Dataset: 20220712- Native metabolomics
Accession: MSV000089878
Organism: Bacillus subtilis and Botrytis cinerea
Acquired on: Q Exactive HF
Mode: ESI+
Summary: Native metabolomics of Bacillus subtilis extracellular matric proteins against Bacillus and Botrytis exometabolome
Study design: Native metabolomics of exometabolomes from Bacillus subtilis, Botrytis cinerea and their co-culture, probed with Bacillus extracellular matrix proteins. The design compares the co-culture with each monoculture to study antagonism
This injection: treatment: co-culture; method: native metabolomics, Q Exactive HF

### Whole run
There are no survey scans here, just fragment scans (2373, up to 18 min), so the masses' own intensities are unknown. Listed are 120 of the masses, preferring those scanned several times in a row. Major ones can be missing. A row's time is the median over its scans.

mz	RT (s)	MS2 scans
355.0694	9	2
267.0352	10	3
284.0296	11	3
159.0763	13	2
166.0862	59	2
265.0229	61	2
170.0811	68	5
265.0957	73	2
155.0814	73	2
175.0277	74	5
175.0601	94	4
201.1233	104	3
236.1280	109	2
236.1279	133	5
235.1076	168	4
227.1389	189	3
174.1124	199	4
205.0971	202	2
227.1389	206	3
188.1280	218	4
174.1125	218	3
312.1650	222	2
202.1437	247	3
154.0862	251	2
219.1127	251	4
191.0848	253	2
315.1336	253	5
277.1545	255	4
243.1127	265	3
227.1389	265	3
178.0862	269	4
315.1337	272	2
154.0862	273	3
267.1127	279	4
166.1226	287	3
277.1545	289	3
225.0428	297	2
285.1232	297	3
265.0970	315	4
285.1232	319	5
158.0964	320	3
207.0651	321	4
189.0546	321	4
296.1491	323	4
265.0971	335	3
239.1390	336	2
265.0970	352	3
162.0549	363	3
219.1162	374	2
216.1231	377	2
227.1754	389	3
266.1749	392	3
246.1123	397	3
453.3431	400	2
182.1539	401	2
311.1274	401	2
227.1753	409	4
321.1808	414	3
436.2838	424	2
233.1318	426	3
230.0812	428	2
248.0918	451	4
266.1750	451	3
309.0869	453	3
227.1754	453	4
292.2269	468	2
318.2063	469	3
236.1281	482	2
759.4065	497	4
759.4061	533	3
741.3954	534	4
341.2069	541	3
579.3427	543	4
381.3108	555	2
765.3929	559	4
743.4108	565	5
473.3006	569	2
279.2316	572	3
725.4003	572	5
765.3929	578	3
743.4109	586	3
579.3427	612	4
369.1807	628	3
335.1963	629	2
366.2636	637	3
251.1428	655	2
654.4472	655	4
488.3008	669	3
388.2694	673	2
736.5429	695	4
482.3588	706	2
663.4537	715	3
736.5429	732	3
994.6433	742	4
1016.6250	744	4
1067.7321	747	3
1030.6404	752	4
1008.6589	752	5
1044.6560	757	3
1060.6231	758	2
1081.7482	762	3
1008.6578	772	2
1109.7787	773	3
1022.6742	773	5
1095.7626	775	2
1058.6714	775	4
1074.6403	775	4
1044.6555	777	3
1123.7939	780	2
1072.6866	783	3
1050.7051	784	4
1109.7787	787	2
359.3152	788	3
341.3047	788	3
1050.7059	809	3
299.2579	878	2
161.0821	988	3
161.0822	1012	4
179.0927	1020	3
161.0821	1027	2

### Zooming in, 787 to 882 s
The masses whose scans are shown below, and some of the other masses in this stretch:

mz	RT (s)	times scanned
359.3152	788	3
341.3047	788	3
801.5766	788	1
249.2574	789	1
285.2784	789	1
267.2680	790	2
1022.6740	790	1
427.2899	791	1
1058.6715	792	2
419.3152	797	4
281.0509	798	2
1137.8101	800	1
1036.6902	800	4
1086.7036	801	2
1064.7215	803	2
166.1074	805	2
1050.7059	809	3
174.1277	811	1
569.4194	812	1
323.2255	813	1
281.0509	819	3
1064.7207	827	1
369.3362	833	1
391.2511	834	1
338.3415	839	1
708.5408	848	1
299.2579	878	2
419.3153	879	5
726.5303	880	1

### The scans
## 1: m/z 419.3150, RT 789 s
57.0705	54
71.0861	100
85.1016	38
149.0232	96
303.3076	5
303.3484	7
Small ions: 149.0232 C8H5O3+, 85.1016 C6H13+, 71.0861 C5H11+.

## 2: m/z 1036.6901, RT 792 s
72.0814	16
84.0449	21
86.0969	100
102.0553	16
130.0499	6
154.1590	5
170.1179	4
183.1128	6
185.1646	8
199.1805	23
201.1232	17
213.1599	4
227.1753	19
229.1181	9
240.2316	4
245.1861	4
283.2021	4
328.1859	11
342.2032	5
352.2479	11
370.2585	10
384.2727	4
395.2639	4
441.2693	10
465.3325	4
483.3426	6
C53H94N7O13+; most likely C53H93N7O13 as [M+H]+. No structure assigned. (p = 1.00).
Peak formulas, by exact mass:
- 465.3325 C26H45N2O5+
- 395.2639 C19H39O8+
- 384.2727 C17H34N7O3+
- 342.2032 C16H28N3O5+
- 328.1859 C13H24N6O4+•
- 283.2021 C15H27N2O3+
- 245.1861 C12H25N2O3+
- 229.1181 C10H17N2O4+
- 227.1753 C12H23N2O2+
- 213.1599 C11H21N2O2+
- 201.1232 C9H17N2O3+
- 199.1805 C11H23N2O+
- 185.1646 C10H21N2O+
- 183.1128 C9H15N2O2+
- 170.1179 C9H16NO2+
- 154.1590 C10H20N+
- 130.0499 C5H8NO3+
- 102.0553 C4H8NO2+
- 86.0969 C5H12N+
- 84.0449 C4H6NO+
- 72.0814 C4H10N+

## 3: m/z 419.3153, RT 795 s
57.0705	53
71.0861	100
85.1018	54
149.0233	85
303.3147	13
Candidate ion formulas, none certain: C26H43O4+ 0.82. If right, neutral C26H42O4, [M+H]+. Under C26H43O4+: fragment formulas: 149.0233 C8H5O3+, 85.1018 C6H13+, 71.0861 C5H11+, 57.0705 C4H9+.

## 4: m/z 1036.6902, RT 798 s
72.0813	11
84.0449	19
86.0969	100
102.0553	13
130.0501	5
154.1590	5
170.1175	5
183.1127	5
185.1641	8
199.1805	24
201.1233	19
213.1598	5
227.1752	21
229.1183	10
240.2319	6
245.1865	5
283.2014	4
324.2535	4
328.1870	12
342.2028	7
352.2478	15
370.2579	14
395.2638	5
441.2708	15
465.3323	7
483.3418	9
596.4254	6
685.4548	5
C53H94N7O13+; most likely C53H93N7O13 as [M+H]+. No structure assigned. (p = 1.00). Class: Peptidomimetics.
Peak formulas, by exact mass:
- 465.3323 C26H45N2O5+
- 352.2478 C18H32N4O3+•
- 342.2028 C16H28N3O5+
- 328.1870 C15H26N3O5+
- 324.2535 C19H34NO3+
- 283.2014 C15H27N2O3+
- 245.1865 C12H25N2O3+
- 240.2319 C15H30NO+
- 229.1183 C10H17N2O4+
- 227.1752 C12H23N2O2+
- 213.1598 C11H21N2O2+
- 201.1233 C9H17N2O3+
- 199.1805 C11H23N2O+
- 183.1127 C9H15N2O2+
- 170.1175 C9H16NO2+
- 154.1590 C10H20N+
- 130.0501 C5H8NO3+
- 102.0553 C4H8NO2+
- 86.0969 C5H12N+
- 84.0449 C4H6NO+
- 72.0813 C4H10N+

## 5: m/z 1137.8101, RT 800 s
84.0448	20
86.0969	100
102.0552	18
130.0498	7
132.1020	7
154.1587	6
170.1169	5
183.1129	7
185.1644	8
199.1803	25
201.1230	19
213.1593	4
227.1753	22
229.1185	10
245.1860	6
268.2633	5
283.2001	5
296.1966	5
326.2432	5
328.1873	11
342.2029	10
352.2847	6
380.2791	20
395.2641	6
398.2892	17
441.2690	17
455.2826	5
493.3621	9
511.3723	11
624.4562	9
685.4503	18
C59H109N8O13+; most likely C59H105N7O13 as [M+NH4]+. No structure assigned. (p = 0.86).
Peak formulas, by exact mass:
- 398.2892 C18H36N7O3+
- 395.2641 C19H39O8+
- 352.2847 C21H38NO3+
- 342.2029 C16H28N3O5+
- 328.1873 C15H26N3O5+
- 296.1966 C15H26N3O3+
- 283.2001 C11H23N8O+
- 268.2633 C17H34NO+
- 245.1860 C12H25N2O3+
- 229.1185 C10H17N2O4+
- 227.1753 C12H23N2O2+
- 213.1593 C11H21N2O2+
- 201.1230 C9H17N2O3+
- 199.1803 C11H23N2O+
- 185.1644 C10H21N2O+
- 183.1129 C9H15N2O2+
- 154.1587 C10H20N+
- 132.1020 C6H14NO2+
- 130.0498 C5H8NO3+
- 102.0552 C4H8NO2+
- 86.0969 C5H12N+
- 84.0448 C4H6NO+

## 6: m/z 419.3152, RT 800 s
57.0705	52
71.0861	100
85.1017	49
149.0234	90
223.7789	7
Small ions: 85.1017 C6H13+, 71.0861 C5H11+.

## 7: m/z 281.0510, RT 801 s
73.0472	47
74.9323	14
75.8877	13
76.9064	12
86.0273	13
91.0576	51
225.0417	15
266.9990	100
Reads as siloxane background ion. (p = 0.95)

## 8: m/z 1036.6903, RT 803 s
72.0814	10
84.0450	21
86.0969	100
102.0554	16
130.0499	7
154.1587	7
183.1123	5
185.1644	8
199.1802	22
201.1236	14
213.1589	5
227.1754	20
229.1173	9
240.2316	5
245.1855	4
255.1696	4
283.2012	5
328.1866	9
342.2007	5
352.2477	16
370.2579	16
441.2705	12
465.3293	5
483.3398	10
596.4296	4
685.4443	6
C53H94N7O13+; most likely C53H93N7O13 as [M+H]+. No structure assigned. (p = 1.00). Class: Peptidomimetics.
Peak formulas, by exact mass:
- 685.4443 C39H61N2O8+
- 483.3398 C21H47N4O8+
- 465.3293 C21H45N4O7+
- 352.2477 C18H32N4O3+•
- 328.1866 C15H26N3O5+
- 227.1754 C12H23N2O2+
- 201.1236 C9H17N2O3+
- 199.1802 C11H23N2O+
- 185.1644 C10H21N2O+
- 183.1123 C9H15N2O2+
- 154.1587 C10H20N+
- 130.0499 C5H8NO3+
- 102.0554 C4H8NO2+
- 86.0969 C5H12N+
- 84.0450 C4H6NO+
- 72.0814 C4H10N+

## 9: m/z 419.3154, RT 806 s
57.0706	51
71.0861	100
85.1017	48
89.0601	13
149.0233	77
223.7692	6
Small ions: 149.0233 C8H5O3+, 89.0601 C4H9O2+, 85.1017 C6H13+, 71.0861 C5H11+.

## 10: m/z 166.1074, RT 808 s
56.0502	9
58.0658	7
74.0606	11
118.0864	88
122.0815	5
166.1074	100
Tentatively 2-hydroxy-N,N-bis(2-hydroxyethyl)ethanamine oxide, [O-][N+](CCO)(CCO)CCO (C6H15NO4, [M+H]+). (p = 0.63).
Structure candidates for C6H15NO4 [M+H]+, most likely first:
- 63% 2-hydroxy-N,N-bis(2-hydroxyethyl)ethanamine oxide, [O-][N+](CCO)(CCO)CCO
- 37% none of these
Peak formulas, by exact mass:
- 166.1074 C6H16NO4+ (precursor)
- 122.0815 C4H12NO3+ (C2H4O lost)
- 118.0864 C5H12NO2+ (CH4O2 lost)
- 74.0606 C3H8NO+ (C3H8O3 lost)
- 58.0658 C3H8N+
- 56.0502 C3H6N+

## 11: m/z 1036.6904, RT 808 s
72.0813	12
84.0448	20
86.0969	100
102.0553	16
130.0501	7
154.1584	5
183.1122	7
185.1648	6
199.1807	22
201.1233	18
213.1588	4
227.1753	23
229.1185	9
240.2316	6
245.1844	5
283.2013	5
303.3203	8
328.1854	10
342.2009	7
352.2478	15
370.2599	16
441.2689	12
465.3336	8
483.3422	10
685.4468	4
C53H94N7O13+; most likely C53H93N7O13 as [M+H]+. No structure assigned. (p = 0.99).
Peak formulas, by exact mass:
- 352.2478 C18H32N4O3+•
- 229.1185 C10H17N2O4+
- 227.1753 C12H23N2O2+
- 201.1233 C9H17N2O3+
- 199.1807 C11H23N2O+
- 185.1648 C10H21N2O+
- 154.1584 C10H20N+
- 130.0501 C5H8NO3+
- 102.0553 C4H8NO2+
- 86.0969 C5H12N+
- 84.0448 C4H6NO+
- 72.0813 C4H10N+

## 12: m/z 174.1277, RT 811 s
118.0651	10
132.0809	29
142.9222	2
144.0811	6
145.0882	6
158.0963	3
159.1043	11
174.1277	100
[M+H]+ of C12H15N; probably 2,2,4-Trimethyl-1,2-dihydroquinoline, CC1=CC(C)(C)Nc2ccccc21 or a near isomer. (p = 0.72). Class: Quinolines and derivatives.
Structure candidates for C12H15N [M+H]+, most likely first:
- 43% 2,2,4-Trimethyl-1,2-dihydroquinoline, CC1=CC(C)(C)Nc2ccccc21
- 57% none of these
Peak formulas, by exact mass:
- 174.1277 C12H16N+ (precursor)
- 159.1043 C11H13N+•
- 158.0963 C11H12N+ (CH4 lost)
- 145.0882 C10H11N+•
- 144.0811 C10H10N+ (C2H6 lost)
- 132.0809 C9H10N+ (C3H6 lost)
- 118.0651 C8H8N+ (C4H8 lost)

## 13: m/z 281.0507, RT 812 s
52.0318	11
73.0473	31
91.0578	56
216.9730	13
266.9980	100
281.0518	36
Reads as siloxane background ion. This scan alone may not settle the call. (p = 0.93)

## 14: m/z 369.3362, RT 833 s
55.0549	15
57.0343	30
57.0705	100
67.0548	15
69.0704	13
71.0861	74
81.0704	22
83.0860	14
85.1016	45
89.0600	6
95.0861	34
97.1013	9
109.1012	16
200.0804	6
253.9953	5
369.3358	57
Likely the lipid MG 20:0 (C23H46O4, [M+H-H2O]+). (p = 0.80).
Peak formulas, by exact mass:
- 369.3358 C23H45O3+ (precursor)
- 109.1012 C8H13+
- 97.1013 C7H13+
- 95.0861 C7H11+
- 85.1016 C6H13+
- 83.0860 C6H11+
- 81.0704 C6H9+
- 71.0861 C5H11+
- 69.0704 C5H9+
- 67.0548 C5H7+
- 57.0705 C4H9+
- 57.0343 C3H5O+
- 55.0549 C4H7+

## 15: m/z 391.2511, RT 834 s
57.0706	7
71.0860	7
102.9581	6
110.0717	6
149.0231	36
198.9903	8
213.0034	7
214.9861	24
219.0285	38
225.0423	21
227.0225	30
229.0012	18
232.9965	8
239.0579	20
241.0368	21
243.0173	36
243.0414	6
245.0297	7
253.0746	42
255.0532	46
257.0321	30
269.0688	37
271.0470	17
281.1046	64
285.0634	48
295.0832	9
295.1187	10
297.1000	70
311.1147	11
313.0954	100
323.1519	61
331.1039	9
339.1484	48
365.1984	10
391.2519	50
Small ions: 110.0717 C5H8N3+, 71.0860 C5H11+.

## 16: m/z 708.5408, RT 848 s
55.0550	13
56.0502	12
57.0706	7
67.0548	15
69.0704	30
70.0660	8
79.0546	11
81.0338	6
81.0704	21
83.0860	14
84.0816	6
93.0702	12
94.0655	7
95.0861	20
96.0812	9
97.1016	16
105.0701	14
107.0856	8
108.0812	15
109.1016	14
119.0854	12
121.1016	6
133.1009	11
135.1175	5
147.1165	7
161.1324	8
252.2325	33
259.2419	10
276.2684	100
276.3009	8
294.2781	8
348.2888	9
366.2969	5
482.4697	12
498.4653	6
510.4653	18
C41H74NO8+; most likely C41H73NO8 as [M+H]+. No structure assigned. (p = 0.74).
Peak formulas, by exact mass:
- 276.2684 C19H34N+
- 259.2419 C19H31+
- 252.2325 C16H30NO+
- 161.1324 C12H17+
- 147.1165 C11H15+
- 135.1175 C10H15+
- 133.1009 C10H13+
- 121.1016 C9H13+
- 119.0854 C9H11+
- 109.1016 C8H13+
- 108.0812 C7H10N+
- 107.0856 C8H11+
- 105.0701 C8H9+
- 97.1016 C7H13+
- 96.0812 C6H10N+
- 95.0861 C7H11+
- 94.0655 C6H8N+
- 93.0702 C7H9+
- 84.0816 C5H10N+
- 83.0860 C6H11+
- 81.0704 C6H9+
- 81.0338 C5H5O+
- 79.0546 C6H7+
- 70.0660 C4H8N+
- 69.0704 C5H9+
- 67.0548 C5H7+
- 57.0706 C4H9+
- 56.0502 C3H6N+
- 55.0550 C4H7+

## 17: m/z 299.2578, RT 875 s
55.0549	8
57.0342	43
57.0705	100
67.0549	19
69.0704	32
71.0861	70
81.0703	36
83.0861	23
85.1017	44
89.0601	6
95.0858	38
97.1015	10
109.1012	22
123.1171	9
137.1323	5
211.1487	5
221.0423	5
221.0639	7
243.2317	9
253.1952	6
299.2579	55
Tentatively the lipid MG 15:0 (C18H36O4, [M+H-H2O]+). (p = 0.52).
Peak formulas, by exact mass:
- 299.2579 C18H35O3+ (precursor)
- 243.2317 C15H31O2+ (C3H4O lost)
- 137.1323 C10H17+
- 123.1171 C9H15+
- 109.1012 C8H13+
- 97.1015 C7H13+
- 95.0858 C7H11+
- 85.1017 C6H13+
- 83.0861 C6H11+
- 81.0703 C6H9+
- 71.0861 C5H11+
- 69.0704 C5H9+
- 67.0549 C5H7+
- 57.0705 C4H9+
- 57.0342 C3H5O+
- 55.0549 C4H7+

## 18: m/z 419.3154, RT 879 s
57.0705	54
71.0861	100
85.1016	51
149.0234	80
Small ions: 85.1016 C6H13+, 71.0861 C5H11+.

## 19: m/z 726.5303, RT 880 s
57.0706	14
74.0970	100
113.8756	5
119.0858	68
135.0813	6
Candidate ion formulas, none certain: C44H72NO7+ 0.69. If right, neutral C44H71NO7, [M+H]+. Under C44H72NO7+: peaks explained: 135.0813 C9H11O+, 119.0858 C9H11+, 74.0970 C4H12N+, 57.0706 C4H9+.

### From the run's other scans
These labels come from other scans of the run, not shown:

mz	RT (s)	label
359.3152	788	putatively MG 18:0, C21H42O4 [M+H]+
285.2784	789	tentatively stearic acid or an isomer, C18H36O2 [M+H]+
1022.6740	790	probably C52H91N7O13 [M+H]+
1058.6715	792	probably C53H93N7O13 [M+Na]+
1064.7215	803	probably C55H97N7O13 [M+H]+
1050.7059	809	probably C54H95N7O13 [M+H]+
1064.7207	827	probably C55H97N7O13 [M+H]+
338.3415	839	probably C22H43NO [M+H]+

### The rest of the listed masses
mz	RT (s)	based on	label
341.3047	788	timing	probably [M+H-H2O]+ of the molecule that gives 359.3152 (putatively MG 18:0)
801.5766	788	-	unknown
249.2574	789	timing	probably [M+H-2H2O]+ of the molecule that gives 285.2784 (tentatively stearic acid or an isomer)
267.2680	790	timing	probably [M+H-H2O]+ of the molecule that gives 285.2784 (tentatively stearic acid or an isomer)
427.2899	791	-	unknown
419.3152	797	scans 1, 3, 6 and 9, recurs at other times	unknown (perhaps background, or a peak's tail)
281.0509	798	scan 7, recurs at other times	probably a siloxane background ion (perhaps background, or a peak's tail)
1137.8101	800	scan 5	probably C59H105N7O13 [M+NH4]+
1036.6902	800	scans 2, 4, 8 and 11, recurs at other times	probably C53H93N7O13 [M+H]+ (perhaps background, or a peak's tail)
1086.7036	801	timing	probably [M+Na]+ of the molecule that gives 1064.7215 (C55H97N7O13)
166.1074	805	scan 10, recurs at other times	tentatively 2-hydroxy-N,N-bis(2-hydroxyethyl)ethanamine oxide, C6H15NO4 [M+H]+, usually a lab contaminant (perhaps background, or a peak's tail)
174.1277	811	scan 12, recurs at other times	likely 2,2,4-Trimethyl-1,2-dihydroquinoline or an isomer, C12H15N [M+H]+, usually a lab contaminant (perhaps background, or a peak's tail)
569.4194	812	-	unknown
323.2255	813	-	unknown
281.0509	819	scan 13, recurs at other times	probably a siloxane background ion (perhaps background, or a peak's tail)
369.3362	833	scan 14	likely MG 20:0, C23H46O4 [M+H-H2O]+
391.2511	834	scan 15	unknown
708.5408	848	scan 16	probably C41H73NO8 [M+H]+
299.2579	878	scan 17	tentatively MG 15:0, C18H36O4 [M+H-H2O]+
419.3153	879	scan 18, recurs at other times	unknown (perhaps background, or a peak's tail)
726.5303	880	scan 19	unknown

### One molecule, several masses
- At 788 s, 2 masses probably come from one molecule, putatively MG 18:0 (C21H42O4): 359.3152 [M+H]+ and 341.3047 [M+H-H2O]+.
- At 789 s, 3 masses probably come from one molecule, tentatively stearic acid or an isomer (C18H36O2): 285.2784 [M+H]+, 267.2680 [M+H-H2O]+ and 249.2574 [M+H-2H2O]+.
- At 803 s, 2 masses probably come from one molecule, C55H97N7O13: 1064.7215 [M+H]+ and 1086.7036 [M+Na]+.